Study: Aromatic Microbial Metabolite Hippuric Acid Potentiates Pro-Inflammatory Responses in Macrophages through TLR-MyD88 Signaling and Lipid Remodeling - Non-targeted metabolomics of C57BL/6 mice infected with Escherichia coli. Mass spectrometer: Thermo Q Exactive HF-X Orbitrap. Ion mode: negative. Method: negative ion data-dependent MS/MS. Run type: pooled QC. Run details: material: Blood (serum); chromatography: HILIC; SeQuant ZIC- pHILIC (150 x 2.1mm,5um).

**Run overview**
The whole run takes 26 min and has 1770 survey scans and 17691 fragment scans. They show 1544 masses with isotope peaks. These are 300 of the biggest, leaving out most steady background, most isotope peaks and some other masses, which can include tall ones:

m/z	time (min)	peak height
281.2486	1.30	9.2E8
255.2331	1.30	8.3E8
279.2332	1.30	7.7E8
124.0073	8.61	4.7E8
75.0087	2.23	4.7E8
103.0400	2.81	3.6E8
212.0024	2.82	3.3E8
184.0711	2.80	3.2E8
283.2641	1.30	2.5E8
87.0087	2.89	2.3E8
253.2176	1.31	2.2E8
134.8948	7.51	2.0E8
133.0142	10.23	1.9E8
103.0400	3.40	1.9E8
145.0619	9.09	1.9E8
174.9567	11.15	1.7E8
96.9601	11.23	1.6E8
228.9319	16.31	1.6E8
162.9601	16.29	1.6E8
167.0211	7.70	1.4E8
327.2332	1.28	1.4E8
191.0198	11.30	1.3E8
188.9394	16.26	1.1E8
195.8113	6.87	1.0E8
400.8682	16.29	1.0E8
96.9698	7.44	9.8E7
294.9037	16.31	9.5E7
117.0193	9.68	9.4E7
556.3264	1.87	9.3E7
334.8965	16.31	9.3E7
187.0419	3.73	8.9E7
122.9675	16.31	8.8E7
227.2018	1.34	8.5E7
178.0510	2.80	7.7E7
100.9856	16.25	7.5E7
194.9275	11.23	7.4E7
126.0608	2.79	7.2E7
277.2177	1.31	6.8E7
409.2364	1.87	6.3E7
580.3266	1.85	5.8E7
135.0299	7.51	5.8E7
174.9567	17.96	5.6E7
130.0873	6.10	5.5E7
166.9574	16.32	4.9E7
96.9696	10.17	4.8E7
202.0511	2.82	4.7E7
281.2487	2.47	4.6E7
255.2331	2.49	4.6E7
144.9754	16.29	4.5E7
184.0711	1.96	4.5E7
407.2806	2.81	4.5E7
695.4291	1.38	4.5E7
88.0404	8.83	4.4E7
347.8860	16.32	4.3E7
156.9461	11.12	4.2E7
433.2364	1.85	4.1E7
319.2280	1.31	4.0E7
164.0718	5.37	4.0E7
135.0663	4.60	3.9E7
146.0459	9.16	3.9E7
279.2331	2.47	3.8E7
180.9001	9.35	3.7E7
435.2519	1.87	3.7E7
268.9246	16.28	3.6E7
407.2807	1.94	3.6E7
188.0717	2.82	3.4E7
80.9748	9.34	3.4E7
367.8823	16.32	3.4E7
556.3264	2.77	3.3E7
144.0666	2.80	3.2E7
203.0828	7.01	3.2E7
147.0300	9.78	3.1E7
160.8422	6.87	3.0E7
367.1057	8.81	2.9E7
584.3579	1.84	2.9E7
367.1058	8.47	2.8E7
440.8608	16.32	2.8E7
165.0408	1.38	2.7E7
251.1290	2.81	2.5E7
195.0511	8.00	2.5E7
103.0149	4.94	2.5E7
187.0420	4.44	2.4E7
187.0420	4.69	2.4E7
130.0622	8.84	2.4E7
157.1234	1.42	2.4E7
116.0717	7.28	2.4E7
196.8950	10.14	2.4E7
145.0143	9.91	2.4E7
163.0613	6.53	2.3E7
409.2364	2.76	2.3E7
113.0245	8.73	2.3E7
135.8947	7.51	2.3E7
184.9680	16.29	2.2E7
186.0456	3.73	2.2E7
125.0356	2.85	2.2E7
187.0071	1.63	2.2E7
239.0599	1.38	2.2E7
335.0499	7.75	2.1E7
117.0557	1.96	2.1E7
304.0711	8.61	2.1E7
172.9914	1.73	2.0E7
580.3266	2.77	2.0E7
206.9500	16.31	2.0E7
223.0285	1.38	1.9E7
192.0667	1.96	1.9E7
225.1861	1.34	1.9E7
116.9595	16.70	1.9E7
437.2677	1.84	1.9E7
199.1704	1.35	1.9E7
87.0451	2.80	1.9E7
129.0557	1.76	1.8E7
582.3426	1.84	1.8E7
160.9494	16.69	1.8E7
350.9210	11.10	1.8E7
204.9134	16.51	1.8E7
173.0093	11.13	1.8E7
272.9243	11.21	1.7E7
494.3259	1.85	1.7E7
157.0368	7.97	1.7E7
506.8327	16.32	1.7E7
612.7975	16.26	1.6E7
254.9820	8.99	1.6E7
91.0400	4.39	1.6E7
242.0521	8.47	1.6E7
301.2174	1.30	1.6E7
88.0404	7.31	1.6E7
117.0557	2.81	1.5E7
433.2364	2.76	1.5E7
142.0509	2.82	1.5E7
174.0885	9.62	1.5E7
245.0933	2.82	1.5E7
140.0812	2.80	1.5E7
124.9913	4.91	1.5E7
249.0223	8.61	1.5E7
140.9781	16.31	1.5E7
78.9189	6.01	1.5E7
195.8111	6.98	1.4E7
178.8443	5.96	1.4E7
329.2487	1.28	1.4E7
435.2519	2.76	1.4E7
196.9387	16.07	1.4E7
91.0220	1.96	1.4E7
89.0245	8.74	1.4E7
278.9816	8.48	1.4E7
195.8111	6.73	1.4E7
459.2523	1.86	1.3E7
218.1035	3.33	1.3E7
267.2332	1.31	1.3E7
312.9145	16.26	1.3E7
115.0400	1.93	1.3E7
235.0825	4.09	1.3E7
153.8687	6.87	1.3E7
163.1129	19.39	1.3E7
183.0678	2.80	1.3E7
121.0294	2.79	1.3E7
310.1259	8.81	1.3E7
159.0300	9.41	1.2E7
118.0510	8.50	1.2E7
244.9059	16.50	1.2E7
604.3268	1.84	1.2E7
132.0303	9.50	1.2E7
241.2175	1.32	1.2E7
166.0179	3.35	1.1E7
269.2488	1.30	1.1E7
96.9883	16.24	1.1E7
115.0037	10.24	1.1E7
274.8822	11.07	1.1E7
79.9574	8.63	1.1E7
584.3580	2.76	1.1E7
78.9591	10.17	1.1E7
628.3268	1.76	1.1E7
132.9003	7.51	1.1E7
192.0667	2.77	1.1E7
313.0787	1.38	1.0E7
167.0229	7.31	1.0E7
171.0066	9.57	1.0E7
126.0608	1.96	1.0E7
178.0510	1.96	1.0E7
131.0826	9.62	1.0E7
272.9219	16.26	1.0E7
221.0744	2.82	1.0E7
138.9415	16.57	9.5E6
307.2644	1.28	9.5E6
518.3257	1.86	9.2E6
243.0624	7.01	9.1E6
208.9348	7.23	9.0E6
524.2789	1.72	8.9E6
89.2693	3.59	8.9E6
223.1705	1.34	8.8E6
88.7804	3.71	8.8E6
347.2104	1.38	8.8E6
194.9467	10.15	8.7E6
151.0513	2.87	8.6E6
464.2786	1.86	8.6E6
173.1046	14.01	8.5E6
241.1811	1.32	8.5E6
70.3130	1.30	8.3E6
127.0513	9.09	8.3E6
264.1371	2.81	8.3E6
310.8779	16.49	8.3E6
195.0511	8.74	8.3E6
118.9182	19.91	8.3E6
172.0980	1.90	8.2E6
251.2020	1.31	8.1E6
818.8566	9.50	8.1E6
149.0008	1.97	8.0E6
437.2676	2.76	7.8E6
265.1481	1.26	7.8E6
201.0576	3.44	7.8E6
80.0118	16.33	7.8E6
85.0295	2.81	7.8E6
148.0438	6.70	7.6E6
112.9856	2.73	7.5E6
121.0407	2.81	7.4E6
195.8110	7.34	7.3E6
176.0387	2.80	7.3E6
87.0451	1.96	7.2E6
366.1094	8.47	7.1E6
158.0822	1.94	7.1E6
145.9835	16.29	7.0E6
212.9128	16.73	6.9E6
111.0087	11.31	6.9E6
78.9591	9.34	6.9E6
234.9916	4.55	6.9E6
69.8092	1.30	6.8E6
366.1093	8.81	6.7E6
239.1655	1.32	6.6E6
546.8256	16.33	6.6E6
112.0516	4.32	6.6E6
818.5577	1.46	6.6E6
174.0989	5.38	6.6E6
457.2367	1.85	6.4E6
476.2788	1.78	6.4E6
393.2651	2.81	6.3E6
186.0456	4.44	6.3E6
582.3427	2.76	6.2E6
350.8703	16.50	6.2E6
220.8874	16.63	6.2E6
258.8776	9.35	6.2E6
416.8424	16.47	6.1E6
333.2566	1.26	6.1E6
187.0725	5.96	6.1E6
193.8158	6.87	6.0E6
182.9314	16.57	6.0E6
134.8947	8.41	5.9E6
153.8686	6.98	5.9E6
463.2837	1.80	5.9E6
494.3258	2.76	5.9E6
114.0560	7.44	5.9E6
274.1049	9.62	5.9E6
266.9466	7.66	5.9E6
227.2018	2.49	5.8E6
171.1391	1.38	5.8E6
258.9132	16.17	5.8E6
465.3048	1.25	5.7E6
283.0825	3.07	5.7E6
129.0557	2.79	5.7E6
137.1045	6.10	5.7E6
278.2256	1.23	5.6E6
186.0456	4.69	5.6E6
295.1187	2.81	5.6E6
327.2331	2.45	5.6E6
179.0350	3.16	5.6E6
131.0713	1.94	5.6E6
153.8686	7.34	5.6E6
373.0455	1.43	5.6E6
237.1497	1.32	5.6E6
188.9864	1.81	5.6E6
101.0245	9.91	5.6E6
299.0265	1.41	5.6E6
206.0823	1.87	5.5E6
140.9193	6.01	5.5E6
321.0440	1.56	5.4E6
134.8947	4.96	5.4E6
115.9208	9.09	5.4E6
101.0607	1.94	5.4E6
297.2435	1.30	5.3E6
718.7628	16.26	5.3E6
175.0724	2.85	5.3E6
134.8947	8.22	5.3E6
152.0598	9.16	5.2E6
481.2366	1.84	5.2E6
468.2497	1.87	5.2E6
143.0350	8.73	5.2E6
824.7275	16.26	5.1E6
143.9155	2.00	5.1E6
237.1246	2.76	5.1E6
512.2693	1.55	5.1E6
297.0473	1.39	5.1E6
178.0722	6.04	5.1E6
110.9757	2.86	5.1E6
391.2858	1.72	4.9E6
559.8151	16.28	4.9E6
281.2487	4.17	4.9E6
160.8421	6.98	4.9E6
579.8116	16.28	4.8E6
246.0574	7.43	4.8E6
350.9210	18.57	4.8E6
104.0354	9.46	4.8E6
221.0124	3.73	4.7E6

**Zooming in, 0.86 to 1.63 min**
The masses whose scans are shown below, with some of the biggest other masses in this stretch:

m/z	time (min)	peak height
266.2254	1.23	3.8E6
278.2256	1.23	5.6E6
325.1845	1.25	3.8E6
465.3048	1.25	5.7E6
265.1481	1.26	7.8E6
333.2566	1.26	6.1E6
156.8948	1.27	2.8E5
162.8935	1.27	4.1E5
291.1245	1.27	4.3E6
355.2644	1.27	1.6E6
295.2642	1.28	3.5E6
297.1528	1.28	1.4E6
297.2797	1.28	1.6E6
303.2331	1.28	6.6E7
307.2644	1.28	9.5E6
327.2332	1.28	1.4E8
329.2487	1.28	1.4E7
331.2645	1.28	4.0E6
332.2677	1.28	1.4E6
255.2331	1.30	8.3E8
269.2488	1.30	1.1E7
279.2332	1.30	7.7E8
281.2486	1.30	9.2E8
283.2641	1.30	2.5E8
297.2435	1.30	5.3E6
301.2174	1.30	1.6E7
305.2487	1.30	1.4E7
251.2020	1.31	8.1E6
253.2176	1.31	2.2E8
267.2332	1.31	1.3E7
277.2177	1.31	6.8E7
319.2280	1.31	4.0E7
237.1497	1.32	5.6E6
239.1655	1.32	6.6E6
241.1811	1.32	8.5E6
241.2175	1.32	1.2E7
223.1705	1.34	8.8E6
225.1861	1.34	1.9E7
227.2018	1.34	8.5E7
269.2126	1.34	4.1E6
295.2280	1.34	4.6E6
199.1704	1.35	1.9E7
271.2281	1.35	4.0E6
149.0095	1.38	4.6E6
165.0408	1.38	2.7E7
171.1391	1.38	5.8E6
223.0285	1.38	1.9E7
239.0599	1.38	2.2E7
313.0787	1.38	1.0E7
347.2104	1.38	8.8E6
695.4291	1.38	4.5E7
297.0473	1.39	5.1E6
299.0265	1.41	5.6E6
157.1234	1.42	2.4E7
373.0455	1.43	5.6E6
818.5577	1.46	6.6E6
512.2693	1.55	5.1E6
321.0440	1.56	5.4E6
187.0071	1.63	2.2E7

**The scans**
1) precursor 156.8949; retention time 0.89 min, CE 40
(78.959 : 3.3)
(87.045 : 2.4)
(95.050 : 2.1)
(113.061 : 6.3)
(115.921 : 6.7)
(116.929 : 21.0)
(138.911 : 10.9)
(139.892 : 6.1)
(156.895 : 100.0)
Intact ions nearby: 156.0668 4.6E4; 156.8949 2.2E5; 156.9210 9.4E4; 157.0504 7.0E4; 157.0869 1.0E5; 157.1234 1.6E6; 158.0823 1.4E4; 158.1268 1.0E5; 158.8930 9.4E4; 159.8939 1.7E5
Likely inorganic or metal-containing ion. Estimated probability 0.80. The spectrum may be mixed.

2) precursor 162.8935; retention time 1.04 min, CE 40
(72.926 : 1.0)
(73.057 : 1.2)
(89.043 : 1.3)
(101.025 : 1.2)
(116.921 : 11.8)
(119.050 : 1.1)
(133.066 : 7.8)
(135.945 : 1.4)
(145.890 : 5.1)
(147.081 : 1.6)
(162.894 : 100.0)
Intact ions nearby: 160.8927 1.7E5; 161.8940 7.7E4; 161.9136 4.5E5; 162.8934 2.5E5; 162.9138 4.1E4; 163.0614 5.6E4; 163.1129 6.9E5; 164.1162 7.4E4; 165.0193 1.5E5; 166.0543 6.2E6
Not annotated. The spectrum may be mixed.

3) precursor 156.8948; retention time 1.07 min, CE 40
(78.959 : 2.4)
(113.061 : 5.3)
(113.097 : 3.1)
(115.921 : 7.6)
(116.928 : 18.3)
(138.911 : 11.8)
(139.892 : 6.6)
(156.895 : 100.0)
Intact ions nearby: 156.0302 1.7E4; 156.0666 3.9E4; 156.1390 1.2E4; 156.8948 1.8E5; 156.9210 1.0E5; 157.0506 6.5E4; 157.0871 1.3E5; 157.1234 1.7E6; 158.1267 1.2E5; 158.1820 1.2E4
Likely inorganic or metal-containing ion. Estimated probability 0.80. The spectrum may be mixed.

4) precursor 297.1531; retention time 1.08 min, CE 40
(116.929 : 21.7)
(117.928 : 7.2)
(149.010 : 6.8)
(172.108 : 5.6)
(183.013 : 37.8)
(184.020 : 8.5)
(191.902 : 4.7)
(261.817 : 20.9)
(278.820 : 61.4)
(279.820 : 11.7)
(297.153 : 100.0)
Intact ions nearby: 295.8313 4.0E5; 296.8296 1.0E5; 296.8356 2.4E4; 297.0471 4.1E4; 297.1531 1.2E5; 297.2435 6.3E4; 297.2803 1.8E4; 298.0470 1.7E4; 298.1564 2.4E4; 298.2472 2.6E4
Tentative composition C16H25O3S-. This spectrum alone may not be enough to confirm it. The spectrum may be mixed.

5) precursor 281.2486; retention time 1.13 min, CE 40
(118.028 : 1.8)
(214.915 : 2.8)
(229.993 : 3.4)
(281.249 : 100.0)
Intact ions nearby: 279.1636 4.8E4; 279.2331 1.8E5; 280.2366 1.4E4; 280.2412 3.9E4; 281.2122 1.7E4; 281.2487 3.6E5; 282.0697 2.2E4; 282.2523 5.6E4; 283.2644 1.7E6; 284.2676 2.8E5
Tentative composition C18H33O2-.

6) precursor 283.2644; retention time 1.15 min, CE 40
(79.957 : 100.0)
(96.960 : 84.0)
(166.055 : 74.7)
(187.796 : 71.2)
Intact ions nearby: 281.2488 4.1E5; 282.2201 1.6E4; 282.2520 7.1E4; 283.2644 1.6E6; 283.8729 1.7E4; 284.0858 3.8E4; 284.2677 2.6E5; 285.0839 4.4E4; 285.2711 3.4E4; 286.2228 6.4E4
Tentative composition C18H35O2-. Much of the strong signal is not assigned to this ion.

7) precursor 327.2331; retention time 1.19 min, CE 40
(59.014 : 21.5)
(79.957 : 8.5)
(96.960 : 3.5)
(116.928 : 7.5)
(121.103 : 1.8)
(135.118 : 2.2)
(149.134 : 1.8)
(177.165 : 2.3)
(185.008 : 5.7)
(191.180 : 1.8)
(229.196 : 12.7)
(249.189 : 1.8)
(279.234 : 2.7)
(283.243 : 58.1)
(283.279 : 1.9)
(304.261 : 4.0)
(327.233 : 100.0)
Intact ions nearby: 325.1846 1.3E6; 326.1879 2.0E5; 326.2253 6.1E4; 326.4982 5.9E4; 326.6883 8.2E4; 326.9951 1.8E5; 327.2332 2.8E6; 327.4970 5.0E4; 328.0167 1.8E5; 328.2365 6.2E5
[M-H]- of FA 22:6, C22H32O2. Estimated probability 0.91.
Annotated peaks:
  m/z 327.233 C22H31O2- (precursor)
  m/z 283.243 C21H31-
  m/z 229.196 C17H25-
  m/z 177.165 C13H21-
  m/z 59.014 C2H3O2-

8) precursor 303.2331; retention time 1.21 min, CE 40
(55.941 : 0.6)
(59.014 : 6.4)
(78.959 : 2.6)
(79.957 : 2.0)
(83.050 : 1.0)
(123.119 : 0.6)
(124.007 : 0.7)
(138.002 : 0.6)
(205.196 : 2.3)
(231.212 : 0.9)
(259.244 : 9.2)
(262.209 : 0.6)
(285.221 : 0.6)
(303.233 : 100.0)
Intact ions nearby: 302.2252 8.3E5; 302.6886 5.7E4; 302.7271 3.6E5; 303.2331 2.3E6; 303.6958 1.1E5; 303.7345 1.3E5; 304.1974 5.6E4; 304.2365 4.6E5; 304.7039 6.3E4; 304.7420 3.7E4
C20H31O2-; most likely C20H32O2 as [M-H]-. No structure assigned. Estimated probability 0.94. Likely class: Fatty Acyls.
Annotated peaks:
  m/z 303.233 C20H31O2- (precursor)
  m/z 259.244 C19H31-
  m/z 231.212 C17H27-
  m/z 205.196 C15H25-
  m/z 83.050 C5H7O-
  m/z 59.014 C2H3O2-

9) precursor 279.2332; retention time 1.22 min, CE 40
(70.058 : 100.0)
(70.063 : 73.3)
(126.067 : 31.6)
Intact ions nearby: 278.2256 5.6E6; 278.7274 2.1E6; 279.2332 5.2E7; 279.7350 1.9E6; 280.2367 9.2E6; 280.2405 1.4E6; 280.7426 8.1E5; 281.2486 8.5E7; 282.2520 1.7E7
Tentative composition C18H31O2-. Much of the strong signal is not assigned to this ion.

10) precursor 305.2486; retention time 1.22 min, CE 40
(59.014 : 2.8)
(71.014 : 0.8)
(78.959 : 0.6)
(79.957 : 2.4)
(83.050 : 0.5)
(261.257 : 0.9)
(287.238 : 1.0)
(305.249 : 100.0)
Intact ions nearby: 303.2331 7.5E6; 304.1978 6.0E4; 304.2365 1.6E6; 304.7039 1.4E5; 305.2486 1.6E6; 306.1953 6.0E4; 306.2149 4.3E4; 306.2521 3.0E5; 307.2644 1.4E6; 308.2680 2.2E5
C20H33O2-; most likely C20H34O2 as [M-H]-. No structure assigned. Estimated probability 0.99. Likely class: Fatty Acyls.
Annotated peaks:
  m/z 305.249 C20H33O2- (precursor)
  m/z 287.238 C20H31O-
  m/z 83.050 C5H7O-
  m/z 71.014 C3H3O2-
  m/z 59.014 C2H3O2-

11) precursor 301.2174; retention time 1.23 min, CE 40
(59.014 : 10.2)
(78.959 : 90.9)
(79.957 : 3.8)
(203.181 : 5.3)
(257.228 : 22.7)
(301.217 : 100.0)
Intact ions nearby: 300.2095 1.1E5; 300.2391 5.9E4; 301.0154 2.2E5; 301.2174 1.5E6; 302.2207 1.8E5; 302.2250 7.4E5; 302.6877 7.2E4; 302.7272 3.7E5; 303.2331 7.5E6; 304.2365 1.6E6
Tentative composition C20H29O2-.

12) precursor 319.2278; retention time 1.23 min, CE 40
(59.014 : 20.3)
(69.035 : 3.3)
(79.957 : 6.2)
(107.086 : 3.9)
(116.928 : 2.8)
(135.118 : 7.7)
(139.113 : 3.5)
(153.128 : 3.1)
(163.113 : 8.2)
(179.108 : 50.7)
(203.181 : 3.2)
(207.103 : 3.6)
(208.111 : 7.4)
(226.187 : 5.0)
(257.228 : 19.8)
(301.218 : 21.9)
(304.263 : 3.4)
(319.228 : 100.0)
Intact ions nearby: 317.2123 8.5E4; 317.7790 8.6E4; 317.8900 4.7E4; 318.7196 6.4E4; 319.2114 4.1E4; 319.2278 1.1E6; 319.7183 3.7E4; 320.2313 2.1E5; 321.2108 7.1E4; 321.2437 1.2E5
[M-H]- of FA 20:4;O, C20H32O3; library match, given at the level the spectrum supports. Belongs to fatty acid.
Annotated peaks:
  m/z 319.228 C20H31O3- (precursor)
  m/z 301.218 C20H29O2-
  m/z 257.228 C19H29-
  m/z 208.111 C12H16O3-•
  m/z 207.103 C12H15O3-
  m/z 203.181 C15H23-
  m/z 179.108 C11H15O2-
  m/z 163.113 C11H15O-
  m/z 153.128 C10H17O-
  m/z 139.113 C9H15O-
  m/z 135.118 C10H15-
  m/z 107.086 C8H11-
  m/z 69.035 C4H5O-
  m/z 59.014 C2H3O2-

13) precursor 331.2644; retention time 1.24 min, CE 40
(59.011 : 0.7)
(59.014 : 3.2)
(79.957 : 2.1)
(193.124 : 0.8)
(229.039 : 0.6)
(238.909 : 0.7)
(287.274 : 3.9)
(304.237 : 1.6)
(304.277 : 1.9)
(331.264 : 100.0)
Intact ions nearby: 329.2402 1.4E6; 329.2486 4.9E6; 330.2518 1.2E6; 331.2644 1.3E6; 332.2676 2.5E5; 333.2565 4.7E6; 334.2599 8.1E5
A weak lead: FA 22:4, C22H36O2, [M-H]-. Estimated probability 0.69.
Annotated peaks:
  m/z 331.264 C22H35O2- (precursor)
  m/z 287.274 C21H35-
  m/z 193.124 C12H17O2-
  m/z 59.014 C2H3O2-

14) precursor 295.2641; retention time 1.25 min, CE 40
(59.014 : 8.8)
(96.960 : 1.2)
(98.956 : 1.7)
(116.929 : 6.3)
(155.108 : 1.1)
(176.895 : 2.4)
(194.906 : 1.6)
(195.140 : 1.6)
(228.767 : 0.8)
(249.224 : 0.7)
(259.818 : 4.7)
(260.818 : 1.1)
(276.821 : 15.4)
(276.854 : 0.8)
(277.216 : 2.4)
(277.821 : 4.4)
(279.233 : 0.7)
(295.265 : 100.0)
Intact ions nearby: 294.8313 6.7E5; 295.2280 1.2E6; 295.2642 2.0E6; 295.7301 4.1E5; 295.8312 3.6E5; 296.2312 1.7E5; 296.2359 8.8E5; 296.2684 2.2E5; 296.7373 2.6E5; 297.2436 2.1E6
Unknown. The spectrum may be mixed.

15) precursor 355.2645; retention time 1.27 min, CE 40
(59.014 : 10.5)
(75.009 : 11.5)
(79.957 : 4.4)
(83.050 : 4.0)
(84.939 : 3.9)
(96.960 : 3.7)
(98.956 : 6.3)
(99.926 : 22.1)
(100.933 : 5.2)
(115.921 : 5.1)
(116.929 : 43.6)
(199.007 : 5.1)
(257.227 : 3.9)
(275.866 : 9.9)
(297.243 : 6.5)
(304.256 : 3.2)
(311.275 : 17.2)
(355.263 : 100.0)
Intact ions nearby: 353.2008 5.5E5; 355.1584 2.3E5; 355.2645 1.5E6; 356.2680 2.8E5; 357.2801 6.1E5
Mass differences fit CO2 to 311.275.

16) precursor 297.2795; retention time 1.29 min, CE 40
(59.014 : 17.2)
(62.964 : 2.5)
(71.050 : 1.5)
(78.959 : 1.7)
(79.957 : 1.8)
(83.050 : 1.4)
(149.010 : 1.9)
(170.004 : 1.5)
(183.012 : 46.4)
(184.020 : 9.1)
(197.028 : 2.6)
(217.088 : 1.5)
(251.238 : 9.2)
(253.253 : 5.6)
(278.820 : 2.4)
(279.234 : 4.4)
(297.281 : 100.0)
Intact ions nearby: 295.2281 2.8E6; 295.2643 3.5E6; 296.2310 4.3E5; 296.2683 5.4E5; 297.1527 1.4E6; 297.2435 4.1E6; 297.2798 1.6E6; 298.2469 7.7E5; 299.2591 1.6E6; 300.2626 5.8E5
Unassigned. The spectrum may be mixed.

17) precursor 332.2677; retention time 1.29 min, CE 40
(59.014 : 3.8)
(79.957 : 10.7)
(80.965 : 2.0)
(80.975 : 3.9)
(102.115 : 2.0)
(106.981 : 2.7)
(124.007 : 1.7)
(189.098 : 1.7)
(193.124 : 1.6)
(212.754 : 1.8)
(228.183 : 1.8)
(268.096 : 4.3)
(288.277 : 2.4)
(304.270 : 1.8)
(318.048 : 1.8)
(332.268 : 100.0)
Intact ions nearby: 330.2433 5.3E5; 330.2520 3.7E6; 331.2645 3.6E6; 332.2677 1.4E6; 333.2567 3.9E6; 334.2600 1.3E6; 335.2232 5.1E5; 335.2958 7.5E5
Tentative composition C22H35O2-. What was isolated is the M+1 isotope of that ion.

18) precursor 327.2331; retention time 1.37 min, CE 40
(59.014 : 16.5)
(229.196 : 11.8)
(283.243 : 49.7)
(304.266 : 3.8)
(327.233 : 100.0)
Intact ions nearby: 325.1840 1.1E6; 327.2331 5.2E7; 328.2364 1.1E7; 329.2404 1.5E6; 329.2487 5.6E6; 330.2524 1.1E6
[M-H]- of FA 22:6, C22H32O2. Estimated probability 0.95.
Annotated peaks:
  m/z 327.233 C22H31O2- (precursor)
  m/z 283.243 C21H31-
  m/z 229.196 C17H25-
  m/z 59.014 C2H3O2-

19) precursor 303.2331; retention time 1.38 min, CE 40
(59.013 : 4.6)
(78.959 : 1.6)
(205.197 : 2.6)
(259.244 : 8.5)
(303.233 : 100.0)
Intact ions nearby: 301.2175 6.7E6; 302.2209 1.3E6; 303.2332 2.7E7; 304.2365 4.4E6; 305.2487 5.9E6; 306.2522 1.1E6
C20H31O2-; most likely C20H32O2 as [M-H]-. No structure assigned. Estimated probability 0.96. Likely class: Fatty Acyls.
Annotated peaks:
  m/z 303.233 C20H31O2- (precursor)
  m/z 259.244 C19H31-
  m/z 205.197 C15H25-
  m/z 59.013 C2H3O2-

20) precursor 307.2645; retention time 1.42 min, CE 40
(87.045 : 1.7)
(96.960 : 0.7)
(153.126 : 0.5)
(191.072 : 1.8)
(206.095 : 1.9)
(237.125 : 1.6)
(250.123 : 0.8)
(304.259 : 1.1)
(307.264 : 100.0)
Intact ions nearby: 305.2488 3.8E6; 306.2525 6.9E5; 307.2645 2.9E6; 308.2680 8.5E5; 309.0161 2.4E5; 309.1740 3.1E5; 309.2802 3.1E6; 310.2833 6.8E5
Tentative composition C20H35O2-. This scan alone may not settle the call.

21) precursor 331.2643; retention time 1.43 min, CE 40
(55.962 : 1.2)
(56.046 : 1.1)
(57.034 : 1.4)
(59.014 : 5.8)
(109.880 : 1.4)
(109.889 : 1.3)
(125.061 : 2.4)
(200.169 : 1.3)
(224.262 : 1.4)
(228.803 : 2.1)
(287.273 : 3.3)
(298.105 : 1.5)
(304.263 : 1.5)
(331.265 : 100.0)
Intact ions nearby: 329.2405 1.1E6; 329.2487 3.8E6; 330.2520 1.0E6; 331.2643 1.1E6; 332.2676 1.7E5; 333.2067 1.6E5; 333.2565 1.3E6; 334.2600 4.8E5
C22H35O2-; most likely C22H36O2 as [M-H]-. No structure assigned.

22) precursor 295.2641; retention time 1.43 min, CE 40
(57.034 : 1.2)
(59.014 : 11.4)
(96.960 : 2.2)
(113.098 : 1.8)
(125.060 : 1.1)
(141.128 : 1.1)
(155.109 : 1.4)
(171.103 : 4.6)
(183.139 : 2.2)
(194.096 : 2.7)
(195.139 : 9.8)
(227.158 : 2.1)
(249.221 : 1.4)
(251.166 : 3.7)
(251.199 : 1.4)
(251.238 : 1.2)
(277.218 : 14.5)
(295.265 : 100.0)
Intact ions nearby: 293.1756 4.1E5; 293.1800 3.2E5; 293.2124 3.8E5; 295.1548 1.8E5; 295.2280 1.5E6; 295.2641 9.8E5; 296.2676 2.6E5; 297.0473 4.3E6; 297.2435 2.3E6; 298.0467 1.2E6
Unknown. The spectrum may be mixed.

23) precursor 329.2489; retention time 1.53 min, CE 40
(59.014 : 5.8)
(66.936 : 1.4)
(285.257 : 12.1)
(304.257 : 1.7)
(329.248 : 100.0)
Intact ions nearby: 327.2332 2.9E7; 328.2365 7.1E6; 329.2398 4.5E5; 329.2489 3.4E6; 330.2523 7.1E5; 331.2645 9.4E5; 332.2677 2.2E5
The ion is C22H33O2-.

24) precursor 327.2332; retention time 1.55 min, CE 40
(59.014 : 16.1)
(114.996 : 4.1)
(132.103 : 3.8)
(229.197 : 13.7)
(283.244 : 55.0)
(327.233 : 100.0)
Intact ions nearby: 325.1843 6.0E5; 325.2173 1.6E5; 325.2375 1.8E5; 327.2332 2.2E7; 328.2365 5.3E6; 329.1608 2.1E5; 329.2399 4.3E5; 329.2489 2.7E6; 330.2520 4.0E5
The ion is C22H31O2-. Estimated probability 1.00. Likely class: Fatty Acyls. May be an in-source fragment.
Annotated peaks:
  m/z 327.233 C22H31O2- (precursor)
  m/z 283.244 C21H31-
  m/z 229.197 C17H25-
  m/z 59.014 C2H3O2-

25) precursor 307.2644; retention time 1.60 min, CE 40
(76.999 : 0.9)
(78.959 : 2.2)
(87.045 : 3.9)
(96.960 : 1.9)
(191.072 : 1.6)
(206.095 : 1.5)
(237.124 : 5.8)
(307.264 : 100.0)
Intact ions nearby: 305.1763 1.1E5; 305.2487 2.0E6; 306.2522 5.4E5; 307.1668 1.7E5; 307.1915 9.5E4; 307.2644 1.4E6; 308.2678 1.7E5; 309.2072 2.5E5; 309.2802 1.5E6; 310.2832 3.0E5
C20H35O2-; most likely C20H36O2 as [M-H]-. No structure assigned.

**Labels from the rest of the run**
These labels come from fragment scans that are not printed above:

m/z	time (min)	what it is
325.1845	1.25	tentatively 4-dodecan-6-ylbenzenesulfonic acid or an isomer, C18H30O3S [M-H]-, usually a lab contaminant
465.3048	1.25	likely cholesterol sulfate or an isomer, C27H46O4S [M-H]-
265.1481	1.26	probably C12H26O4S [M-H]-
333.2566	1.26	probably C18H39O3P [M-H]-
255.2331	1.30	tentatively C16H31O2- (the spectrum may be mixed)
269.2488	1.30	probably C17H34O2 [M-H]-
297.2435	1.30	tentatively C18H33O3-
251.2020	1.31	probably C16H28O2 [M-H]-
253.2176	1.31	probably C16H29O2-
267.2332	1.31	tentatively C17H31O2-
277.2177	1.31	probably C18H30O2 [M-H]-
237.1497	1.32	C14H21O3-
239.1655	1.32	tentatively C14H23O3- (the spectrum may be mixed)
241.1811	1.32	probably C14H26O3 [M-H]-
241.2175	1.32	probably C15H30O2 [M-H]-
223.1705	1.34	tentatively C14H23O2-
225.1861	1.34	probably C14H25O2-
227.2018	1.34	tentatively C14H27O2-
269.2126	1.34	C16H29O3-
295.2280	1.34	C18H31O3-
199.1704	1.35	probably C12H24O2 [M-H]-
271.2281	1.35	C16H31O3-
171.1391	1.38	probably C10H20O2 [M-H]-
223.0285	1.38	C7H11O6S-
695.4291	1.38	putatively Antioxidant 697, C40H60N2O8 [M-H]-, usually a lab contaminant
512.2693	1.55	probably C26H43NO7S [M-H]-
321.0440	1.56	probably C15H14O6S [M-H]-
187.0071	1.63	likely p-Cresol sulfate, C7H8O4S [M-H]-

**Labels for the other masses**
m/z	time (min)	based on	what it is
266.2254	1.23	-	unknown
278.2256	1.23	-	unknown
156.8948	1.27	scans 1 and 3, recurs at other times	probably an inorganic or metal-containing ion (perhaps background, or a peak's tail)
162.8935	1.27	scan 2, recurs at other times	unknown (perhaps background, or a peak's tail)
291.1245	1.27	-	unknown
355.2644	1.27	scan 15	unknown
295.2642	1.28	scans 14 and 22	unknown
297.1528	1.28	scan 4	tentatively C16H25O3S- (the spectrum may be mixed)
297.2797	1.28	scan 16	unknown
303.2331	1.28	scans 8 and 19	probably C20H32O2 [M-H]-
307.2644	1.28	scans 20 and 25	probably C20H36O2 [M-H]-
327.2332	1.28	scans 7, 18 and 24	FA 22:6, C22H32O2 [M-H]-
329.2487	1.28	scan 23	probably C22H33O2-
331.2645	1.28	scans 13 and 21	tentatively FA 22:4, C22H36O2 [M-H]-
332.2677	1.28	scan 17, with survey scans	probably an isotope peak of 331.2645
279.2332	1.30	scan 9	tentatively C18H31O2- (the spectrum may be mixed)
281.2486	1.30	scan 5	tentatively C18H33O2-
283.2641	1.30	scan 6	tentatively C18H35O2- (the spectrum may be mixed)
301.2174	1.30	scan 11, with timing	probably [M-H-H2O]- of the molecule that gives 319.2280 (putatively FA 20:4;O)
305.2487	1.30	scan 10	probably C20H34O2 [M-H]-
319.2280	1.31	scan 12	putatively FA 20:4;O, C20H32O3 [M-H]-
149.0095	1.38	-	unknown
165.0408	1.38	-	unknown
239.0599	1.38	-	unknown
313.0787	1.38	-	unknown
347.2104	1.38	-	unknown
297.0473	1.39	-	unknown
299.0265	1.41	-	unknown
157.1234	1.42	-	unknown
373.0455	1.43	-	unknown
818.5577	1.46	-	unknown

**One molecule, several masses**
- At 1.31 min, 2 masses probably come from one molecule, putatively FA 20:4;O (C20H32O3): 319.2280 [M-H]- and 301.2174 [M-H-H2O]-.